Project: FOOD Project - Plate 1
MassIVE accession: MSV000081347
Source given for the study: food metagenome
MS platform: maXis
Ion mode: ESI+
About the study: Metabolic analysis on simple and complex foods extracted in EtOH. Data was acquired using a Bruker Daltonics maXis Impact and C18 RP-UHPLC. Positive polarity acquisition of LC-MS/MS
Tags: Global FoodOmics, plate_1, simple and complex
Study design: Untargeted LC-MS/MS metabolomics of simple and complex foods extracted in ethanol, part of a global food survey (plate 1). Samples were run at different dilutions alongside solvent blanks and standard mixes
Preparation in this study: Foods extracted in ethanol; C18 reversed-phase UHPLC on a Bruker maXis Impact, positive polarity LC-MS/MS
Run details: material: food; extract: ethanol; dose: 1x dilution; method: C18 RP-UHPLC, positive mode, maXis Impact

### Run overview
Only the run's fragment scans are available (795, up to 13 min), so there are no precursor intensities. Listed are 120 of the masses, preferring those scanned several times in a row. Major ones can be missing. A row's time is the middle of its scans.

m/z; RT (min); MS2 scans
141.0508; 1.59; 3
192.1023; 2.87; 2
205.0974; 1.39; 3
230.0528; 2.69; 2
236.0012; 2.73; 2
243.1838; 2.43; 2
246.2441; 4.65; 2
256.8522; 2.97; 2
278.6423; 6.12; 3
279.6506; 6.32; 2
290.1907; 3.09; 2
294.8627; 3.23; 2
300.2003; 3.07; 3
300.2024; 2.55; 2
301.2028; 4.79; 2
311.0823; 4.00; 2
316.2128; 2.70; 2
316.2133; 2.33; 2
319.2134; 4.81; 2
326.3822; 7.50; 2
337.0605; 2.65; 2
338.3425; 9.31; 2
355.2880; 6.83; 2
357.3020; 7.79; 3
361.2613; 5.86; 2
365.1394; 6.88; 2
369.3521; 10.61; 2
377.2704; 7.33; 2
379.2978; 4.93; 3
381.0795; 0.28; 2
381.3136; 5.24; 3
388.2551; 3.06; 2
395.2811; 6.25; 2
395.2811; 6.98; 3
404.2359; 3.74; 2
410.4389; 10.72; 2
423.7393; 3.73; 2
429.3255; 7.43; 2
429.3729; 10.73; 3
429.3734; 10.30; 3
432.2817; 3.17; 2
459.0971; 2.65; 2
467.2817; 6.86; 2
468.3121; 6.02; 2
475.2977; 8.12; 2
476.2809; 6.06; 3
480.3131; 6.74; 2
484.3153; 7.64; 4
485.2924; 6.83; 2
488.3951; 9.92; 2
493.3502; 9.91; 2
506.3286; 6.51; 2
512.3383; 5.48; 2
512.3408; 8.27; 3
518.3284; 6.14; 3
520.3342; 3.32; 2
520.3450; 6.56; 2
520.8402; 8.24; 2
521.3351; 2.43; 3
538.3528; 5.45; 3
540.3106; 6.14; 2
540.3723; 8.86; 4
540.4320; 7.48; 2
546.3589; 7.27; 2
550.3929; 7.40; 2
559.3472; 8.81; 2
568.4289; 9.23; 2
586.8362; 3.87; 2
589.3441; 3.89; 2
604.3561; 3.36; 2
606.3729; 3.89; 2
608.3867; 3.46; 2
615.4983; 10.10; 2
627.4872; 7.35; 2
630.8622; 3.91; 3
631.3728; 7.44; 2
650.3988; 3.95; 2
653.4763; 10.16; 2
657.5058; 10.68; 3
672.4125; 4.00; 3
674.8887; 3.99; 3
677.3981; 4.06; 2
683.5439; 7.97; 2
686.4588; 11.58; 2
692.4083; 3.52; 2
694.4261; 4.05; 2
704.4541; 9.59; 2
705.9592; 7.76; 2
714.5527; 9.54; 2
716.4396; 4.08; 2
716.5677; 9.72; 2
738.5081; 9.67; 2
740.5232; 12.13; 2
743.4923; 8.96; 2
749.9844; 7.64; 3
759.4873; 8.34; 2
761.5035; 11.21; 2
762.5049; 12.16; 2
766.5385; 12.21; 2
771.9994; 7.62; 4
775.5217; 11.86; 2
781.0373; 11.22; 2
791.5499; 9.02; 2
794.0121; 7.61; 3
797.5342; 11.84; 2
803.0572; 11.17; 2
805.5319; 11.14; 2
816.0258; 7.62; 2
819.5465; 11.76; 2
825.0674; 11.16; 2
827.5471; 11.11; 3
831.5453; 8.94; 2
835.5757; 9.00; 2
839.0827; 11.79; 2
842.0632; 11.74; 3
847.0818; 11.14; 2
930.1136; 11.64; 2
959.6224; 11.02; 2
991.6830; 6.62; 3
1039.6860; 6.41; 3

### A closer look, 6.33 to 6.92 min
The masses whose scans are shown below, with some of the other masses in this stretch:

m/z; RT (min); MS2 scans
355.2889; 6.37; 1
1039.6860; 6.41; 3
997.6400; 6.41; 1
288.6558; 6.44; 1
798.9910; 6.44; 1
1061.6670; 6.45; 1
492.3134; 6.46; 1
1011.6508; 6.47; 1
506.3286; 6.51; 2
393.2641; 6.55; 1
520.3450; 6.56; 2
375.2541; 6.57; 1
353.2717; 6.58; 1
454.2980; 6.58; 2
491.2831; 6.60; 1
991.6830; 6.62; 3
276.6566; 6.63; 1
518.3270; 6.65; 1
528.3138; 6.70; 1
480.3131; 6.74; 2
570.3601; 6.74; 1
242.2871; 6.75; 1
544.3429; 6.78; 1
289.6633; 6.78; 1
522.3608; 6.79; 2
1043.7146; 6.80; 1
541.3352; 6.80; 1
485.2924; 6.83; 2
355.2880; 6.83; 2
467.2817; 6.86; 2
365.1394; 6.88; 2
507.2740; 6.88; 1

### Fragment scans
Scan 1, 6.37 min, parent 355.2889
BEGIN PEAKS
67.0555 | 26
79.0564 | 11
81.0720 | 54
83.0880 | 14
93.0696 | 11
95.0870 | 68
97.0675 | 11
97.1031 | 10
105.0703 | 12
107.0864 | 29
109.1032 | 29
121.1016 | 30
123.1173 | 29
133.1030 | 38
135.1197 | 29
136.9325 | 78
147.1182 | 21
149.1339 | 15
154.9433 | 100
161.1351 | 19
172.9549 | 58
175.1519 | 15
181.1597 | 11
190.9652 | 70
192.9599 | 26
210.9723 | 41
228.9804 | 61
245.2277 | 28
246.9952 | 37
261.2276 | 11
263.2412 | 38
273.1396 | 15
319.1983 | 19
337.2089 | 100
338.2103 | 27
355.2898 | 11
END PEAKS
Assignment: Ion formula C21H39O4+; adduct and structure open. A better scan would help confirm this. Some main peaks are unassigned, so the spectrum may be mixed.

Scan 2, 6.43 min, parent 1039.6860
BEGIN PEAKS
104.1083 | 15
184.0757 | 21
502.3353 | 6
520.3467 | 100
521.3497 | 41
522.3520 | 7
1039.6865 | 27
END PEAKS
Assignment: Ion formula probably C52H101N2O14P2+. Some main peaks are unassigned, so the spectrum may be mixed.

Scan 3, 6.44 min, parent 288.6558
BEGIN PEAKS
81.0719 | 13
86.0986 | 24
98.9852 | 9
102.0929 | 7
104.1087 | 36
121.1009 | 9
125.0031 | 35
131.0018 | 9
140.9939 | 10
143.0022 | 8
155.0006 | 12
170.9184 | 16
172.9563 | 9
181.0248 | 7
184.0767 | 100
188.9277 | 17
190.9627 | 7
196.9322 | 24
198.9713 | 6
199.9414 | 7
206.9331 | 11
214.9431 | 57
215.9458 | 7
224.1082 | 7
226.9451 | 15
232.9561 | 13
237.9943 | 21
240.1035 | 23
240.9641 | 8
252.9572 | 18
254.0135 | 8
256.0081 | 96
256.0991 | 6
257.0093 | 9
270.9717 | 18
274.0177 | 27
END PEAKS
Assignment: Not annotated.

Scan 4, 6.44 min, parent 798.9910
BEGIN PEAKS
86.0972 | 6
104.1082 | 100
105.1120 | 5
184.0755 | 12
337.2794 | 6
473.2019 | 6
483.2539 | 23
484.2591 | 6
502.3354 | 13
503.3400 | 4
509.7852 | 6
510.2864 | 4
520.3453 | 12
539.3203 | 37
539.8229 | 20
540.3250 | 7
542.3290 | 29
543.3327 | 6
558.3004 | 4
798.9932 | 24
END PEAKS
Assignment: Fragments with one fitting formula: 104.1082 C5H14NO+, 86.0972 C5H12N+.

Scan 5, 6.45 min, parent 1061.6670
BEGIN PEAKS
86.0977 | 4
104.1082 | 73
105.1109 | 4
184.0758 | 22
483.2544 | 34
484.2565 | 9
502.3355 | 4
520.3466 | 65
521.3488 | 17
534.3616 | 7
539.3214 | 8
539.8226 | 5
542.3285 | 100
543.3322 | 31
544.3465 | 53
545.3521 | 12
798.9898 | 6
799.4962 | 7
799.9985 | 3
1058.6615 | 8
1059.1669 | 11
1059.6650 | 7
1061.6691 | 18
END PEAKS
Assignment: Ion formula probably C52H100N2NaO14P2+. A better scan would help confirm this. Some main peaks are unassigned, so the spectrum may be mixed.

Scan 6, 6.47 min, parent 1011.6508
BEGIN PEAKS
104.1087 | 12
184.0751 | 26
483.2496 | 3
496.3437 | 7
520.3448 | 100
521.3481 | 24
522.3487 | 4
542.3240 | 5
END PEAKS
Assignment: Ion formula probably C50H97N2O14P2+. This ion alone may not settle the call. Some main peaks are unassigned, so the spectrum may be mixed.

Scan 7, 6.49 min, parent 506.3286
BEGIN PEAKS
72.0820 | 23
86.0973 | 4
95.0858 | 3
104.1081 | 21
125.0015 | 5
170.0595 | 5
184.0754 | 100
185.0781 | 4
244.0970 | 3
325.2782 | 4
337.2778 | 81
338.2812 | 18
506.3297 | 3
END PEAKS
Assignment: LPC 17:2, C25H48NO7P, [M+H]+; lysophosphatidylcholine by its class-specific fragments.
Peak assignments:
- 72.0820: C4H10N+
- 86.0973: C5H12N+
- 104.1081: C5H14NO+
- 125.0015: C2H6O4P+
- 506.3297: C25H49NO7P+ (precursor)

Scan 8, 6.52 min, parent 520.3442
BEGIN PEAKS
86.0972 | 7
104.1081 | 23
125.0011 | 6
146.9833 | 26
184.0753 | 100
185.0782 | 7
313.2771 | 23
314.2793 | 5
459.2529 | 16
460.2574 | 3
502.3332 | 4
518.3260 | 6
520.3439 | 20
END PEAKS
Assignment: Tentatively the lipid LPC 18:2 (C26H50NO7P, [M+H]+).
Peak assignments:
- 86.0972: C5H12N+
- 104.1081: C5H14NO+
- 125.0011: C2H6O4P+
- 146.9833: C4H4O4P+
- 313.2771: C19H37O3+
- 520.3439: C26H51NO7P+ (precursor)

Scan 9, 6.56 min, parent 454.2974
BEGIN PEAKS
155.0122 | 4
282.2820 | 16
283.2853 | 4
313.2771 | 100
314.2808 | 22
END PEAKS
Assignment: Probably LPE 16:0, C21H44NO7P, as [M+H]+.
Peak assignments:
- 282.2820: C18H36NO+
- 313.2771: C19H37O3+

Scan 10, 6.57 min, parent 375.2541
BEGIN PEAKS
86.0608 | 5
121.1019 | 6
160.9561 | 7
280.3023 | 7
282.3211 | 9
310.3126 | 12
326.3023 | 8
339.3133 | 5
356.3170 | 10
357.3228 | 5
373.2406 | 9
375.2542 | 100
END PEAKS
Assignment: Ion formula probably C21H36NaO4+. This ion alone may not settle the call.

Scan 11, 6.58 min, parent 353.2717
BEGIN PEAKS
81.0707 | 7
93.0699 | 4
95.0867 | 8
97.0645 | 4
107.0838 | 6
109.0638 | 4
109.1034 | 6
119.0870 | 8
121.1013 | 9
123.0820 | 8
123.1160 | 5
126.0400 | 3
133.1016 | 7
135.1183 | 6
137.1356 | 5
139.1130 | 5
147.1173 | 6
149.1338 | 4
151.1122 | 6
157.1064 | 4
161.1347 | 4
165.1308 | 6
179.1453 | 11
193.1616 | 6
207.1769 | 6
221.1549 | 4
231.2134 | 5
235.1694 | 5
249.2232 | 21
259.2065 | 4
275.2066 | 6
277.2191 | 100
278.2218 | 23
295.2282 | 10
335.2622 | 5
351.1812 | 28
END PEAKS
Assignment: Ion formula probably C21H37O4+.
Peak assignments:
- 81.0707: C6H9+
- 93.0699: C7H9+
- 95.0867: C7H11+
- 109.0638: C7H9O+
- 119.0870: C9H11+
- 121.1013: C9H13+
- 123.0820: C8H11O+
- 123.1160: C9H15+
- 133.1016: C10H13+
- 135.1183: C10H15+
- 139.1130: C9H15O+
- 147.1173: C11H15+
- 151.1122: C10H15O+
- 161.1347: C12H17+
- 179.1453: C12H19O+
- 207.1769: C14H23O+
- 231.2134: C17H27+
- 235.1694: C15H23O2+
- 249.2232: C17H29O+
- 277.2191: C18H29O2+
- 295.2282: C18H31O3+
- 335.2622: C21H35O3+

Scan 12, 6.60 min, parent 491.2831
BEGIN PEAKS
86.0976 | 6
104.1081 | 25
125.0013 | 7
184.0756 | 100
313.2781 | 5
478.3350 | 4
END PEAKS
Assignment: Fragments with one fitting formula: 104.1081 C5H14NO+, 86.0976 C5H12N+.

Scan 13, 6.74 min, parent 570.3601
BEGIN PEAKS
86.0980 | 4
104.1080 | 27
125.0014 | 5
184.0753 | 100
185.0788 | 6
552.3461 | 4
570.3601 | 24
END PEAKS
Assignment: Lipid: LPC 22:5 (C30H52NO7P, [M+H]+).
Peak assignments:
- 104.1080: C5H14NO+
- 125.0014: C2H6O4P+
- 552.3461: C30H51NO6P+
- 570.3601: C30H53NO7P+ (precursor)

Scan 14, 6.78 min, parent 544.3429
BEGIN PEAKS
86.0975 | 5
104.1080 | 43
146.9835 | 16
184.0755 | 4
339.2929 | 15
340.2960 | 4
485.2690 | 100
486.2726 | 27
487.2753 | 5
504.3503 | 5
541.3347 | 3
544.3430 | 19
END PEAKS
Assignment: Likely formula C26H52NO7P ([M+Na]+, ion C26H52NNaO7P+). Class: Glycerophospholipids.
Peak assignments:
- 86.0975: C5H12N+
- 104.1080: C5H14NO+
- 339.2929: C21H39O3+
- 485.2690: C23H43NaO7P+
- 504.3503: C26H51NO6P+

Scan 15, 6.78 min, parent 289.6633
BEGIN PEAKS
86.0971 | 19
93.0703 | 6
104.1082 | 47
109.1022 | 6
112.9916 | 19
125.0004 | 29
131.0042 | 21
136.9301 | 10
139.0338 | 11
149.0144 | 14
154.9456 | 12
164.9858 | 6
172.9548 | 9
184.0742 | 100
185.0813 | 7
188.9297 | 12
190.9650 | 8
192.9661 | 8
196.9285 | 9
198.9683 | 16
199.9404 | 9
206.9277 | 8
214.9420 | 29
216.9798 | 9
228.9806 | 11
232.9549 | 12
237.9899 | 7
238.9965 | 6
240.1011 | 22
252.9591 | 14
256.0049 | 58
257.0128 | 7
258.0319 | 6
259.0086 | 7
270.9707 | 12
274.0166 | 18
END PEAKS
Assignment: Fragments with one fitting formula: 86.0971 C5H12N+.

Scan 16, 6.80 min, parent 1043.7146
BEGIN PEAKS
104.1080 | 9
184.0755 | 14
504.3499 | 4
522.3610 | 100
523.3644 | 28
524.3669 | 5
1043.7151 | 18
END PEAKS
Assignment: Appears at about the same time as scan 14, and together they fit one molecule, C26H52NO7P, as [M+Na]+ there and [2M+H]+ here. So this ion is probably C52H105N2O14P2+.

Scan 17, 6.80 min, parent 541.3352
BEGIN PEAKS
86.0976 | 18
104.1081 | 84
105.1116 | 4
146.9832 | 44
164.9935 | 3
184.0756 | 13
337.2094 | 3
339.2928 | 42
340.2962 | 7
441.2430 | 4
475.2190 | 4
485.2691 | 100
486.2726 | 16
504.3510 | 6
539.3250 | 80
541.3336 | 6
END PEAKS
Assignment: Fragments with one fitting formula: 104.1081 C5H14NO+, 86.0976 C5H12N+.

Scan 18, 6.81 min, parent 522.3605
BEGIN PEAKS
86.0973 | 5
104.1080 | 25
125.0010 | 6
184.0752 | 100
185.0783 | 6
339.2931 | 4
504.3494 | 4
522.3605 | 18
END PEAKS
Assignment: Appears at about the same time as scan 14, and the two masses fit one molecule, C26H52NO7P, as [M+Na]+ there and [M+H]+ here. So this ion is probably C26H53NO7P+.
Peak assignments:
- 86.0973: C5H12N+
- 104.1080: C5H14NO+
- 125.0010: C2H6O4P+
- 522.3605: C26H53NO7P+ (precursor)

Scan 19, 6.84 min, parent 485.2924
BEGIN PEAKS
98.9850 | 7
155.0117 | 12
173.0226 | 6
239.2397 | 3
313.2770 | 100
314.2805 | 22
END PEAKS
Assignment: Tentatively the lipid LPG 16:0 (C22H45O9P, [M+H]+).
Peak assignments:
- 98.9850: H4O4P+
- 155.0117: C3H8O5P+
- 313.2770: C19H37O3+

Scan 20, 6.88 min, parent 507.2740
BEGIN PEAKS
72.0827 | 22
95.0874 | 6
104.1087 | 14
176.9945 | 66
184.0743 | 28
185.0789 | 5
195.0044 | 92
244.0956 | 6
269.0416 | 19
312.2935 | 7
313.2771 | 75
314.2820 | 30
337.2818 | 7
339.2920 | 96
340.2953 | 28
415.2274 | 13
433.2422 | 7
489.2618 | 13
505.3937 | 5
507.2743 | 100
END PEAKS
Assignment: Elutes with scan 19, and together they fit one molecule, C22H45O9P, as [M+H]+ there and [M+Na]+ here. Probably LPG 16:0, C22H45O9P, as [M+Na]+.
Peak assignments:
- 95.0874: C7H11+
- 313.2771: C19H37O3+
- 339.2920: C21H39O3+
- 489.2618: C22H43NaO8P+
- 507.2743: C22H45NaO9P+ (precursor)

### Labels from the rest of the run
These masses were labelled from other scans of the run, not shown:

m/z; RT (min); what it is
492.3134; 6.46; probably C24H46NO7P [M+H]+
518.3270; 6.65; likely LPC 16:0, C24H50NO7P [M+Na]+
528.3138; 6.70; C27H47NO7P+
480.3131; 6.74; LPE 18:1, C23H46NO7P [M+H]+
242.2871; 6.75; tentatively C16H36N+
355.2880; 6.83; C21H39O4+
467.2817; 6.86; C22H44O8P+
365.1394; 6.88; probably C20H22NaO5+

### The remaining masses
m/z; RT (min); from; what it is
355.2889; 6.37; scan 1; probably C21H39O4+ (the spectrum may be mixed)
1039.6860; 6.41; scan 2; tentatively C52H101N2O14P2+ (the spectrum may be mixed)
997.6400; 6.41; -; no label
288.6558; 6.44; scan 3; no label
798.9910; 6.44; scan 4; no label
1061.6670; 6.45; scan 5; tentatively C52H100N2NaO14P2+ (the spectrum may be mixed)
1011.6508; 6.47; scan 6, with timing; probably [2M+H]+ of the molecule that gives 506.3286 (LPC 17:2)
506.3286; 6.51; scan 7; LPC 17:2, C25H48NO7P [M+H]+
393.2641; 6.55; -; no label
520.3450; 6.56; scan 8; tentatively LPC 18:2, C26H50NO7P [M+H]+
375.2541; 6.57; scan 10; tentatively C21H36NaO4+
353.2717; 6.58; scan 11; tentatively C21H37O4+
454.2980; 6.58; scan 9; likely LPE 16:0, C21H44NO7P [M+H]+
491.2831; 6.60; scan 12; no label
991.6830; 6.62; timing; probably [2M+H]+ of the molecule that gives 518.3270 (likely LPC 16:0)
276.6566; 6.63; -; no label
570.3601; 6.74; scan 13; LPC 22:5, C30H52NO7P [M+H]+
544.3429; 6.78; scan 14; probably C26H52NO7P [M+Na]+
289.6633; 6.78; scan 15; no label
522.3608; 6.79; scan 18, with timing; probably [M+H]+ of the molecule that gives 544.3429 (C26H52NO7P)
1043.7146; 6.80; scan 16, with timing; probably [2M+H]+ of the molecule that gives 544.3429 (C26H52NO7P)
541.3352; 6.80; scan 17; no label
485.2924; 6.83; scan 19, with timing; probably [M+H]+ of the molecule that gives 507.2740 (likely LPG 16:0)
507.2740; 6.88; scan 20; likely LPG 16:0, C22H45O9P [M+Na]+

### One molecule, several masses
- At 6.51 min, 2 masses probably come from one molecule, LPC 17:2 (C25H48NO7P): 506.3286 [M+H]+ and 1011.6508 [2M+H]+.
- At 6.65 min, 2 masses probably come from one molecule, likely LPC 16:0 (C24H50NO7P): 518.3270 [M+Na]+ and 991.6830 [2M+H]+.
- At 6.78 min, 3 masses probably come from one molecule, C26H52NO7P: 544.3429 [M+Na]+, 522.3608 [M+H]+ and 1043.7146 [2M+H]+.
- At 6.88 min, 2 masses probably come from one molecule, likely LPG 16:0 (C22H45O9P): 507.2740 [M+Na]+ and 485.2924 [M+H]+.